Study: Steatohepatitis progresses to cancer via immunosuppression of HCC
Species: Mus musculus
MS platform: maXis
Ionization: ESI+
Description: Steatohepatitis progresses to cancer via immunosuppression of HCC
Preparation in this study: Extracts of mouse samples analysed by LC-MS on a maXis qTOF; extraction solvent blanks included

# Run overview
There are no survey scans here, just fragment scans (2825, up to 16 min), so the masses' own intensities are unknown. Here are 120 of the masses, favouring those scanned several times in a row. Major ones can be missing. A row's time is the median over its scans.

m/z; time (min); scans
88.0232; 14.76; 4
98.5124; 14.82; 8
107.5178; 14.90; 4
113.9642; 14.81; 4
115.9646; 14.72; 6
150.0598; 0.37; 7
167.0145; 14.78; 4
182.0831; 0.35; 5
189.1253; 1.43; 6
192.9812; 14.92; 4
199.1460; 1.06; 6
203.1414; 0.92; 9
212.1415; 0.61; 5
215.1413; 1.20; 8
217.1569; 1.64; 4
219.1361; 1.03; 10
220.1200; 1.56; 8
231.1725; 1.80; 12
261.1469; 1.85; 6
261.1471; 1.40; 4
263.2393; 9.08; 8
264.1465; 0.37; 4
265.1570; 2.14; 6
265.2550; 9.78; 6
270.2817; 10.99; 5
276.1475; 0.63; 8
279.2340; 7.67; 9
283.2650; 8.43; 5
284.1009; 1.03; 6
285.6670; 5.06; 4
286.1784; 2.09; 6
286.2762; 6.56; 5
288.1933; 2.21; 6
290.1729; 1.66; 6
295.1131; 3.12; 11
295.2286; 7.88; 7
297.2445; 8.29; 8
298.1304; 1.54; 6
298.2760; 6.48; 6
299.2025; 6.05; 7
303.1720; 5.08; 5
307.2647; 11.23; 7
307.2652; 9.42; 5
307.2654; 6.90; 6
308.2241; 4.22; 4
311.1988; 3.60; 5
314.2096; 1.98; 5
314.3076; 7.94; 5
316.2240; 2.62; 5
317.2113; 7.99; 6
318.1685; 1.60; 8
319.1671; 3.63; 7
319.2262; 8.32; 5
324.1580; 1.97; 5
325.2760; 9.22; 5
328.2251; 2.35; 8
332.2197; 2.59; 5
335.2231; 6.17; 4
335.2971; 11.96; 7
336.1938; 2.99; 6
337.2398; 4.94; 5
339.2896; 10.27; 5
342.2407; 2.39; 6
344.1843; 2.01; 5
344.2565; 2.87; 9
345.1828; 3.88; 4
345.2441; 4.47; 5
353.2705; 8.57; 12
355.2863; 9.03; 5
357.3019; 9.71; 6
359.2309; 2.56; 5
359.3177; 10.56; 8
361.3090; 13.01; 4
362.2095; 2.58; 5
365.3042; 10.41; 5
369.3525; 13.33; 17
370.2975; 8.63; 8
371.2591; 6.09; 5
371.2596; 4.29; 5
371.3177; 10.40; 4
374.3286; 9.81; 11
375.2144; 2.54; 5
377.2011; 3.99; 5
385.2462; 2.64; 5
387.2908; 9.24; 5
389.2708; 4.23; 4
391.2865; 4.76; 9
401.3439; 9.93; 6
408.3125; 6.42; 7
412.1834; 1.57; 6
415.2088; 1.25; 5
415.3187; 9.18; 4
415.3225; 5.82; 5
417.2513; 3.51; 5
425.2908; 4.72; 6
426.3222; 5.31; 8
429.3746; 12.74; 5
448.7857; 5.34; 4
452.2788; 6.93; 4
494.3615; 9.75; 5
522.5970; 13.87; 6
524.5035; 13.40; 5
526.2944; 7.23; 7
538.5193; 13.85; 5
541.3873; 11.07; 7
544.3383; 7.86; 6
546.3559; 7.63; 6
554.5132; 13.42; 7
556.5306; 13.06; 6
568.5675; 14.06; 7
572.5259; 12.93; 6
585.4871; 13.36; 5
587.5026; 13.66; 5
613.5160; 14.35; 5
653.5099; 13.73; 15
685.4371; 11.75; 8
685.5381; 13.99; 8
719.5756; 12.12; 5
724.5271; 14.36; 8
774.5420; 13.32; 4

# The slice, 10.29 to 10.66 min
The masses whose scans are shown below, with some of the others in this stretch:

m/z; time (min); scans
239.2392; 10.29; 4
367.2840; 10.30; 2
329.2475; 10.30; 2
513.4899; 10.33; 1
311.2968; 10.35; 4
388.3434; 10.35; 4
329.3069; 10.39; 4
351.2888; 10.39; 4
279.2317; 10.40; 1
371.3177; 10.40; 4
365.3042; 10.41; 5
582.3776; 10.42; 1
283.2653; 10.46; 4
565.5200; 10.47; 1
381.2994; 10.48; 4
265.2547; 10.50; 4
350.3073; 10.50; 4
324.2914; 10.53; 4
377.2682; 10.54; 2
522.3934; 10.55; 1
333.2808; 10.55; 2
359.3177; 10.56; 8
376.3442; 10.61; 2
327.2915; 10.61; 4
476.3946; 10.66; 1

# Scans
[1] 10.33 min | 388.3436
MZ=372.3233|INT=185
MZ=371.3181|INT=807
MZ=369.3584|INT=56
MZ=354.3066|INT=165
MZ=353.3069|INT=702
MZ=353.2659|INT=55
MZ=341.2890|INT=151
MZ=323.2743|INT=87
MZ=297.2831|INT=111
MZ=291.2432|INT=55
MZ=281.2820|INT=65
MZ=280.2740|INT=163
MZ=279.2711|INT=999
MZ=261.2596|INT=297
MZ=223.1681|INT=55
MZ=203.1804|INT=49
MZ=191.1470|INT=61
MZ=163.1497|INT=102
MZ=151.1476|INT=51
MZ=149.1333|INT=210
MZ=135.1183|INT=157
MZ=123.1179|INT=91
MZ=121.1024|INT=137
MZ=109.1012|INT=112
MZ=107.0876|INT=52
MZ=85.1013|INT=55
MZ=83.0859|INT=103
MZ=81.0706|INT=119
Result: Tentatively the lipid MG 19:1 (C22H42O4, [M+NH4]+). Estimated probability 0.84.
Peak assignments:
371.3181 = C22H43O4+ loss of NH3
353.3069 = C22H41O3+ loss of H2O + NH3
297.2831 = C19H37O2+ loss of C3H9NO2
279.2711 = C19H35O+
261.2596 = C19H33+
203.1804 = C15H23+
163.1497 = C12H19+
151.1476 = C11H19+
149.1333 = C11H17+
135.1183 = C10H15+
123.1179 = C9H15+
121.1024 = C9H13+
109.1012 = C8H13+
107.0876 = C8H11+
85.1013 = C6H13+
83.0859 = C6H11+
81.0706 = C6H9+

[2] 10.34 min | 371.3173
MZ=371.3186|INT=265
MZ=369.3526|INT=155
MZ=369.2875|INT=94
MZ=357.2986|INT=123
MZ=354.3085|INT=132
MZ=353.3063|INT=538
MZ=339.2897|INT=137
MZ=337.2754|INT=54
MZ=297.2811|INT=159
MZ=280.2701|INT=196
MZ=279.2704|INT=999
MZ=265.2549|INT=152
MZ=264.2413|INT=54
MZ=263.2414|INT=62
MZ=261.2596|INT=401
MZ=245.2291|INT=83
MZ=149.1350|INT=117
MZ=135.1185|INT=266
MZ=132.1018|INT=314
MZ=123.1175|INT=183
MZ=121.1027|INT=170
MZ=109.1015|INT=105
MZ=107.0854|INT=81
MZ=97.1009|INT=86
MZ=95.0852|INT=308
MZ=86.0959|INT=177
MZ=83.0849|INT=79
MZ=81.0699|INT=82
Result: Appears at about the same time as scan 1, and the two masses fit one molecule, C22H42O4, as [M+NH4]+ there and [M+H]+ here. From this scan alone: Precursor loses H2O to 353.3063, CH4O to 339.2897. By mass alone: 149.1350 C11H17+, 135.1185 C10H15+, 121.1027 C9H13+, 97.1009 C7H13+, 86.0959 C5H12N+, 83.0849 C6H11+. Often a marker: 86.0959 (leucine or isoleucine immonium); isomers are possible.

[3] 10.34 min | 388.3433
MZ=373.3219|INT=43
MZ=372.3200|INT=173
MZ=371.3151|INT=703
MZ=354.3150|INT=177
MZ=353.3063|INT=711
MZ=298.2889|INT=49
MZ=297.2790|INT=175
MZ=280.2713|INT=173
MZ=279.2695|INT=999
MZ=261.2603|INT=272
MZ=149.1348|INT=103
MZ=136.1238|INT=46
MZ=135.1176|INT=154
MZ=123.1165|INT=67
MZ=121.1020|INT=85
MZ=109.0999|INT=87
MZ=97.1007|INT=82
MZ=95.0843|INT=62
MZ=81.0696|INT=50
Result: Tentatively the lipid MG 19:1 (C22H42O4, [M+NH4]+). Estimated probability 0.86.
Peak assignments:
371.3151 = C22H43O4+ loss of NH3
353.3063 = C22H41O3+ loss of H2O + NH3
297.2790 = C19H37O2+ loss of C3H9NO2
279.2695 = C19H35O+
261.2603 = C19H33+
149.1348 = C11H17+
135.1176 = C10H15+
123.1165 = C9H15+
121.1020 = C9H13+
109.0999 = C8H13+
97.1007 = C7H13+
95.0843 = C7H11+
81.0696 = C6H9+

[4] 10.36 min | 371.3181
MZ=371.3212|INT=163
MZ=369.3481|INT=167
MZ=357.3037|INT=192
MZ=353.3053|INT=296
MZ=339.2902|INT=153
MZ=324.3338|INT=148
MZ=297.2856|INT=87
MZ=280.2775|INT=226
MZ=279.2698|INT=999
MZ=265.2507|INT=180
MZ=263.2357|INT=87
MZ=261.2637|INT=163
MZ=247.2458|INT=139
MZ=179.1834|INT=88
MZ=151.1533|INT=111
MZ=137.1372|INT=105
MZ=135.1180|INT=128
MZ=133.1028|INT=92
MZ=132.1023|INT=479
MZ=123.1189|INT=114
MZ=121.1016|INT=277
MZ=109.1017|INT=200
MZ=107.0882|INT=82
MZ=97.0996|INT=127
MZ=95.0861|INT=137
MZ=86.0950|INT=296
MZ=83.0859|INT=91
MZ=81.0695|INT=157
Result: Appears at about the same time as scan 1, and together they fit one molecule, C22H42O4, as [M+NH4]+ there and [M+H]+ here. Going by this scan only: Precursor loses CH4O to 339.2902. By mass alone: 123.1189 C9H15+, 83.0859 C6H11+.

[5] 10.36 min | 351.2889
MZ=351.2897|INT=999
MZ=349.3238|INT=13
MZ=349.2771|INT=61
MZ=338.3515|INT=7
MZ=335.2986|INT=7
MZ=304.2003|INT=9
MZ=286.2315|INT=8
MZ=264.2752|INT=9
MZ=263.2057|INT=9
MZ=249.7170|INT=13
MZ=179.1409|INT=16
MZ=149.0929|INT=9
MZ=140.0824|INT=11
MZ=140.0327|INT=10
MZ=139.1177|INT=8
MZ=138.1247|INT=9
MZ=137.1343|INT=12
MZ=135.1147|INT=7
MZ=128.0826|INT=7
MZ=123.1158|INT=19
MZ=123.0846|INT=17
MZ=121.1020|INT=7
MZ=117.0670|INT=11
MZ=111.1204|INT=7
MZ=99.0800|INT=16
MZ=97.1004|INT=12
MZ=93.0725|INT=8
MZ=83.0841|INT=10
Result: Composition C20H40NaO3+; not identified further. This ion alone may not settle the call.

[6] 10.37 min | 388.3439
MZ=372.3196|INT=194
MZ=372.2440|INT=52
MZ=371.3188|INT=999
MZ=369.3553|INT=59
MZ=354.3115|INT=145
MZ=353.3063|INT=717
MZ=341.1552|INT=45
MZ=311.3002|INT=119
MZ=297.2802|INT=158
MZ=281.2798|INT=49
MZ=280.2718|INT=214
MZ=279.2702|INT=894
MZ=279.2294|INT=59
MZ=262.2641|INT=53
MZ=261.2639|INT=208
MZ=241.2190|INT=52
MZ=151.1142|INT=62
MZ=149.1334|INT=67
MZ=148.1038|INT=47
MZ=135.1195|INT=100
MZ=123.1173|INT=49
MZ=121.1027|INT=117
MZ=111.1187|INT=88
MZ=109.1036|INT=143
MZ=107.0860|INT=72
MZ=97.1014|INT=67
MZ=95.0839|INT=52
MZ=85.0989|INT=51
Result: Tentatively the lipid MG 19:1 (C22H42O4, [M+NH4]+). Estimated probability 0.84.
Peak assignments:
371.3188 = C22H43O4+ loss of NH3
353.3063 = C22H41O3+ loss of H2O + NH3
297.2802 = C19H37O2+ loss of C3H9NO2
279.2702 = C19H35O+
241.2190 = C15H29O2+
151.1142 = C10H15O+
149.1334 = C11H17+
135.1195 = C10H15+
123.1173 = C9H15+
121.1027 = C9H13+
111.1187 = C8H15+
109.1036 = C8H13+
107.0860 = C8H11+
97.1014 = C7H13+

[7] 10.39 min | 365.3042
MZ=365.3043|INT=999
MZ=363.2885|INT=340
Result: Composition C21H42NaO3+; not identified further. This ion alone may not settle the call.

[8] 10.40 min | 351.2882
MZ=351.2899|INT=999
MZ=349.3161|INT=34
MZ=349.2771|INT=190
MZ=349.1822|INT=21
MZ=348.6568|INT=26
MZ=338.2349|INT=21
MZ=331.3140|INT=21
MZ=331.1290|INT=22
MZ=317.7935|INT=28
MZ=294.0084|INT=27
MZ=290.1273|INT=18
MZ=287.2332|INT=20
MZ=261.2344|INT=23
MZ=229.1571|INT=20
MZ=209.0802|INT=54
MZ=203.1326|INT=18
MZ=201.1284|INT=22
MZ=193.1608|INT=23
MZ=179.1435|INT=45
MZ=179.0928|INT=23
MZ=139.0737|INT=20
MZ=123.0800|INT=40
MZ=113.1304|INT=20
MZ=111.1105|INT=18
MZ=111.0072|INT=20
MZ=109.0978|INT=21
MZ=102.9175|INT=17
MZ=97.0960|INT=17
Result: Composition C20H40NaO3+; not identified further. This ion alone may not settle the call.

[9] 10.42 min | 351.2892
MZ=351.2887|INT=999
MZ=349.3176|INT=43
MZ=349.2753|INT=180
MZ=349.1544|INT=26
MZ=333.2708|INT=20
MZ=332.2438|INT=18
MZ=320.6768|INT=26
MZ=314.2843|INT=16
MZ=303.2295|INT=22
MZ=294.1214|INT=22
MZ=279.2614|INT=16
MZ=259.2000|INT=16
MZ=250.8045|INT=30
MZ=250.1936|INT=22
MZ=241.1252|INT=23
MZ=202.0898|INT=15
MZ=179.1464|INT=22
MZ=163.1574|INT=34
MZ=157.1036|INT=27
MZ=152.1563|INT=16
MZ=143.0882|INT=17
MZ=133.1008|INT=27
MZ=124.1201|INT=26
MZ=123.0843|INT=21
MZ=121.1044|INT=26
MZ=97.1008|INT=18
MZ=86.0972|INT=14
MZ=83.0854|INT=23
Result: Composition C20H40NaO3+; not identified further. This ion alone may not settle the call.

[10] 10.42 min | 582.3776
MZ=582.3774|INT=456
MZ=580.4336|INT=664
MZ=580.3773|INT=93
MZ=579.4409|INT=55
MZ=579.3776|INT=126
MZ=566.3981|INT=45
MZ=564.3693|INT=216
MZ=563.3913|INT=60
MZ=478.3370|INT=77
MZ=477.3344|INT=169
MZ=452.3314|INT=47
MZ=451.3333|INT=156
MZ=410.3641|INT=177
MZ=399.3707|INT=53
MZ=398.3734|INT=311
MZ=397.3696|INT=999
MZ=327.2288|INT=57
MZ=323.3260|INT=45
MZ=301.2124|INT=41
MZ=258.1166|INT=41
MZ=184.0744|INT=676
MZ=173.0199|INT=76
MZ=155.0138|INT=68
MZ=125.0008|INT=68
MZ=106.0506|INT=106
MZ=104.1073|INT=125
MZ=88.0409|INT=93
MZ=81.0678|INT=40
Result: Tentatively the lipid LPS 22:0 (C28H56NO9P, [M+H]+). Estimated probability 0.69.
Peak assignments:
582.3774 = precursor
564.3693 = C28H55NO8P+ loss of H2O
477.3344 = C25H50O6P+
452.3314 = C26H47NO3P+
410.3641 = C25H48NO3+
397.3696 = C25H49O3+
327.2288 = C15H36O5P+
258.1166 = C15H16NO3+
184.0744 = C5H15NO4P+
173.0199 = C3H10O6P+
125.0008 = C2H6O4P+
106.0506 = C3H8NO3+
104.1073 = C5H14NO+
88.0409 = C3H6NO2+

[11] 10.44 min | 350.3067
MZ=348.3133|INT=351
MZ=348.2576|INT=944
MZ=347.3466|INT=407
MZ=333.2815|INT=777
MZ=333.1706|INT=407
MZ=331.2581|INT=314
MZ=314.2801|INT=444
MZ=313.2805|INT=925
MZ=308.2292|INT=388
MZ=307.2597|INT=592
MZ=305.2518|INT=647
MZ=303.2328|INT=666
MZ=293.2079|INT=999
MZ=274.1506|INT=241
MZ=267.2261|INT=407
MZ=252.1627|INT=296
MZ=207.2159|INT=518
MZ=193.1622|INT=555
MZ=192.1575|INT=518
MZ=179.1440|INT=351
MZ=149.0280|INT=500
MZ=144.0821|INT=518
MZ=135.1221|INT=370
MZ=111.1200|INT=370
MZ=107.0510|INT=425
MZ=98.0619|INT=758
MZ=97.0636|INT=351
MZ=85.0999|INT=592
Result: Best ion formula, uncertain: C22H40NO2+.

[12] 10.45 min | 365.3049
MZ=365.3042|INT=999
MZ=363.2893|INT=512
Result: Composition C21H42NaO3+; not identified further. This ion alone may not settle the call.

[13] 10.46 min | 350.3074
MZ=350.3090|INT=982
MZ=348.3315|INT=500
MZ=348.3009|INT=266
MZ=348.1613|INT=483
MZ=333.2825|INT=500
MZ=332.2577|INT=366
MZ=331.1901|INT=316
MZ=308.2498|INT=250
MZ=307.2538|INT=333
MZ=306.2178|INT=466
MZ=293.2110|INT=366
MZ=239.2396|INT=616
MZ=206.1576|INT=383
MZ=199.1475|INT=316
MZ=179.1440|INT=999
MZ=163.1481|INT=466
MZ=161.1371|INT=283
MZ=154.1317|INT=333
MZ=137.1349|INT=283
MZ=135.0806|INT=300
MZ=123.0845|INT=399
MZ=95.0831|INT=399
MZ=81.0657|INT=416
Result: Best ion formula, uncertain: C22H40NO2+.

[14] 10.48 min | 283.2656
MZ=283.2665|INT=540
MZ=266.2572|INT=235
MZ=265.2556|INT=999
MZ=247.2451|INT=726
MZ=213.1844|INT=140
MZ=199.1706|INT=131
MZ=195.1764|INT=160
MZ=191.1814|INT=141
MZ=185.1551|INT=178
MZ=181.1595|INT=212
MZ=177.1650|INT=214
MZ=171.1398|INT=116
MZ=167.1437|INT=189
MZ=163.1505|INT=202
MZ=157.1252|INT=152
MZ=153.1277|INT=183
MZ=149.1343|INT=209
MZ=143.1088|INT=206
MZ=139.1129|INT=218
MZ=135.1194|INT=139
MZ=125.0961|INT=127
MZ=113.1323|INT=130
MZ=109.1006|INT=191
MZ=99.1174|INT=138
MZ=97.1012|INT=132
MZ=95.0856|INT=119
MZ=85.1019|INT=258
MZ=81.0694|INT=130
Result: Composition C18H35O2+; not identified further. Estimated probability 1.00.
Peak assignments:
283.2665 = precursor
265.2556 = C18H33O+ loss of H2O
247.2451 = C18H31+ loss of 2 H2O
213.1844 = C13H25O2+ loss of C5H10
199.1706 = C12H23O2+ loss of C6H12
195.1764 = C13H23O+ loss of C5H12O
185.1551 = C11H21O2+ loss of C7H14
181.1595 = C12H21O+
171.1398 = C10H19O2+
167.1437 = C11H19O+
153.1277 = C10H17O+
149.1343 = C11H17+
143.1088 = C8H15O2+
139.1129 = C9H15O+
135.1194 = C10H15+
125.0961 = C8H13O+
113.1323 = C8H17+
109.1006 = C8H13+
99.1174 = C7H15+
97.1012 = C7H13+
95.0856 = C7H11+
85.1019 = C6H13+
81.0694 = C6H9+

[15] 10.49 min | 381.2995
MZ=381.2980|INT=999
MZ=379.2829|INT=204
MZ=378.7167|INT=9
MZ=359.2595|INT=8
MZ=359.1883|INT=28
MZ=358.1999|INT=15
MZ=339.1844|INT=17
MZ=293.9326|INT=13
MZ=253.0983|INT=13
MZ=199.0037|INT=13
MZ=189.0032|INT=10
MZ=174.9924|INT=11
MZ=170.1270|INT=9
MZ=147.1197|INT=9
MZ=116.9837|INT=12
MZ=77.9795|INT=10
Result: Best ion formula, uncertain: C21H42NaO4+. This scan alone may not settle the call.

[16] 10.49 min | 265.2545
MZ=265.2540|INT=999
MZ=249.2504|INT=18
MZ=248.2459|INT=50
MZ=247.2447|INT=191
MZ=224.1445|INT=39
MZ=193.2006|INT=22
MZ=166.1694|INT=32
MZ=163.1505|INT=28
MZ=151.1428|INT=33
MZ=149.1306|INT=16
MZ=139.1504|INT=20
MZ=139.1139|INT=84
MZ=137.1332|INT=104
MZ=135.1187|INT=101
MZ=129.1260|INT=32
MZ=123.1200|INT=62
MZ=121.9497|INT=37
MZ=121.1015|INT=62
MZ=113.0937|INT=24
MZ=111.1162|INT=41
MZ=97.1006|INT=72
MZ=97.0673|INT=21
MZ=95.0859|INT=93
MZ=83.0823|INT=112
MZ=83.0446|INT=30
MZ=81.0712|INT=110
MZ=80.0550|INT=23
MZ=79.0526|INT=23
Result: Composition C18H33O+; not identified further. Estimated probability 0.99.
Peak assignments:
265.2540 = precursor
247.2447 = C18H31+ loss of H2O
163.1505 = C12H19+
139.1504 = C10H19+
139.1139 = C9H15O+
137.1332 = C10H17+
135.1187 = C10H15+
121.1015 = C9H13+
111.1162 = C8H15+
97.1006 = C7H13+
95.0859 = C7H11+
81.0712 = C6H9+

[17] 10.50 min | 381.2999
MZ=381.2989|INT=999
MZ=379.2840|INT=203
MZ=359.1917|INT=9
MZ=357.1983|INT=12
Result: Composition C21H42NaO4+; not identified further. This ion alone may not settle the call.

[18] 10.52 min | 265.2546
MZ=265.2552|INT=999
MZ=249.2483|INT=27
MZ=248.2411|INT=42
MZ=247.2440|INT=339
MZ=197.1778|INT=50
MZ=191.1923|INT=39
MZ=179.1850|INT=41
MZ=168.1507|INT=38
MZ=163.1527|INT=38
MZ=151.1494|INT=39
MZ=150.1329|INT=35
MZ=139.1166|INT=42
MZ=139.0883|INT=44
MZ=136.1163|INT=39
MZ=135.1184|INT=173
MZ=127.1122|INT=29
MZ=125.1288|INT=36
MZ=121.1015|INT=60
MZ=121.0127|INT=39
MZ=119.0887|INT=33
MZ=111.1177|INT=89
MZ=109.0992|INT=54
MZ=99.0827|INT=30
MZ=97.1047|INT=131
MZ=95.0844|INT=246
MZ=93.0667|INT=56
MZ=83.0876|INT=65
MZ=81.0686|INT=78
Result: Composition C18H33O+; not identified further. Estimated probability 1.00. Class: Fatty Acyls.
Peak assignments:
265.2552 = precursor
247.2440 = C18H31+ loss of H2O
151.1494 = C11H19+
135.1184 = C10H15+
127.1122 = C8H15O+
121.1015 = C9H13+
111.1177 = C8H15+
99.0827 = C6H11O+
95.0844 = C7H11+
83.0876 = C6H11+
81.0686 = C6H9+

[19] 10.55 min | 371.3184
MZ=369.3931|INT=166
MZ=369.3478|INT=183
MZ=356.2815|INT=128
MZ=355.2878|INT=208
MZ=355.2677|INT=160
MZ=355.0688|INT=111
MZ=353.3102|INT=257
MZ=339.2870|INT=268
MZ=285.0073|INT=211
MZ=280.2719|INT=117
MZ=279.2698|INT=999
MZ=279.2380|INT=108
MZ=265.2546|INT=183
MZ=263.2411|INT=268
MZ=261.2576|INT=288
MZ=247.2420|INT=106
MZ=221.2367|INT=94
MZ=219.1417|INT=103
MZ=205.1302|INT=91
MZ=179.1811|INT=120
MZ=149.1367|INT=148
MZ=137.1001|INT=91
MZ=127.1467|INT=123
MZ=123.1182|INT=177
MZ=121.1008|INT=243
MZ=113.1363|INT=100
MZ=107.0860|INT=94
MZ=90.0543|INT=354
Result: This mass peaks at the same time as that of scan 1, and the two masses fit one molecule, C22H42O4, as [M+NH4]+ there and [M+H]+ here. The ion is then C22H43O4+.

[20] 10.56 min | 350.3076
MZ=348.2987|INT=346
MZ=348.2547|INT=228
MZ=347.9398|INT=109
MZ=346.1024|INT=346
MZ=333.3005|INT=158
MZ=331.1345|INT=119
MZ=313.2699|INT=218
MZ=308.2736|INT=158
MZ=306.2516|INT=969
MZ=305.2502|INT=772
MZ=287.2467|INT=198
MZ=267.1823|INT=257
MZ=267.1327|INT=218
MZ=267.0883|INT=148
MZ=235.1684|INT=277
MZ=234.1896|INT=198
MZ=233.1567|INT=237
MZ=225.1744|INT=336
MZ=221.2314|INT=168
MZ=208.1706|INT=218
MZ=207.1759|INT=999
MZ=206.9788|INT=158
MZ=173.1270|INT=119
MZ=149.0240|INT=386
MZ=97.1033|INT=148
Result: Best ion formula, uncertain: C22H40NO2+.

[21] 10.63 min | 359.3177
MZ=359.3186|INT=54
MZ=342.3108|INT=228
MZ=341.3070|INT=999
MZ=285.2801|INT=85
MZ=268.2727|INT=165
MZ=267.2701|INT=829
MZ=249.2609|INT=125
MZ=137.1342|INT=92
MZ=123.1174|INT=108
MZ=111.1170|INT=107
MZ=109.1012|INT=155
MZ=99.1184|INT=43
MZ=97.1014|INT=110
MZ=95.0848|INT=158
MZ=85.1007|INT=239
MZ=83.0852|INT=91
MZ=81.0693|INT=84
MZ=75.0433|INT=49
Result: Tentative: MG 18:0 (C21H42O4, [M+H]+). (monoacylglycerol).
Peak assignments:
359.3186 = precursor
341.3070 = C21H41O3+ loss of H2O
285.2801 = C18H37O2+ loss of C3H6O2
267.2701 = C18H35O+ loss of C3H8O3
249.2609 = C18H33+
137.1342 = C10H17+
123.1174 = C9H15+
111.1170 = C8H15+
109.1012 = C8H13+
99.1184 = C7H15+
97.1014 = C7H13+
95.0848 = C7H11+
85.1007 = C6H13+
83.0852 = C6H11+
81.0693 = C6H9+
75.0433 = C3H7O2+

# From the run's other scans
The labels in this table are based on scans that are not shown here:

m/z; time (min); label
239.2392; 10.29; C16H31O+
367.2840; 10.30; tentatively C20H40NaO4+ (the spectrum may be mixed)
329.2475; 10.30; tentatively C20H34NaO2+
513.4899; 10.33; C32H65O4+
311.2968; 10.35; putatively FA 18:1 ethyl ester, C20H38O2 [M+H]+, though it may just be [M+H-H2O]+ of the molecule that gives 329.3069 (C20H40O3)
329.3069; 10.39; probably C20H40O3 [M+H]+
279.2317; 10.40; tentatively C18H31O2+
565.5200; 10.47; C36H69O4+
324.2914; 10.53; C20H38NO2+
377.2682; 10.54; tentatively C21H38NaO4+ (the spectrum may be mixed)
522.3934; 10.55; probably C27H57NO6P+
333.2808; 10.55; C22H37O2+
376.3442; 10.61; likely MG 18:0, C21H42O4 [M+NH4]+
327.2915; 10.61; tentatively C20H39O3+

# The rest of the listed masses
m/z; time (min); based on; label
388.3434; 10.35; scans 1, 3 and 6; tentatively MG 19:1, C22H42O4 [M+NH4]+
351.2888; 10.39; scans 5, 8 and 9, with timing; probably [M+Na]+ of the molecule that gives 329.3069 (C20H40O3)
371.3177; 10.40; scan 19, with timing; probably [M+H]+ of the molecule that gives 388.3434 (tentatively MG 19:1)
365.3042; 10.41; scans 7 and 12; probably C21H42NaO3+
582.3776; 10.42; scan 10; tentatively LPS 22:0, C28H56NO9P [M+H]+
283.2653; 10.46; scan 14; C18H35O2+
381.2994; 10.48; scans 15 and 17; tentatively C21H42NaO4+
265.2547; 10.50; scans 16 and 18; C18H33O+
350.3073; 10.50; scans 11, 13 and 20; tentatively C22H40NO2+
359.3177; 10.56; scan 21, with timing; probably [M+H]+ of the molecule that gives 376.3442 (likely MG 18:0)
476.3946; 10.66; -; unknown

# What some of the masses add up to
- At 10.35 min, 2 masses probably come from one molecule, tentatively MG 19:1 (C22H42O4): 388.3434 [M+NH4]+ and 371.3177 [M+H]+.
- At 10.39 min, 2 masses probably come from one molecule, C20H40O3: 329.3069 [M+H]+ and 351.2888 [M+Na]+.
- At 10.61 min, 2 masses probably come from one molecule, likely MG 18:0 (C21H42O4): 376.3442 [M+NH4]+ and 359.3177 [M+H]+.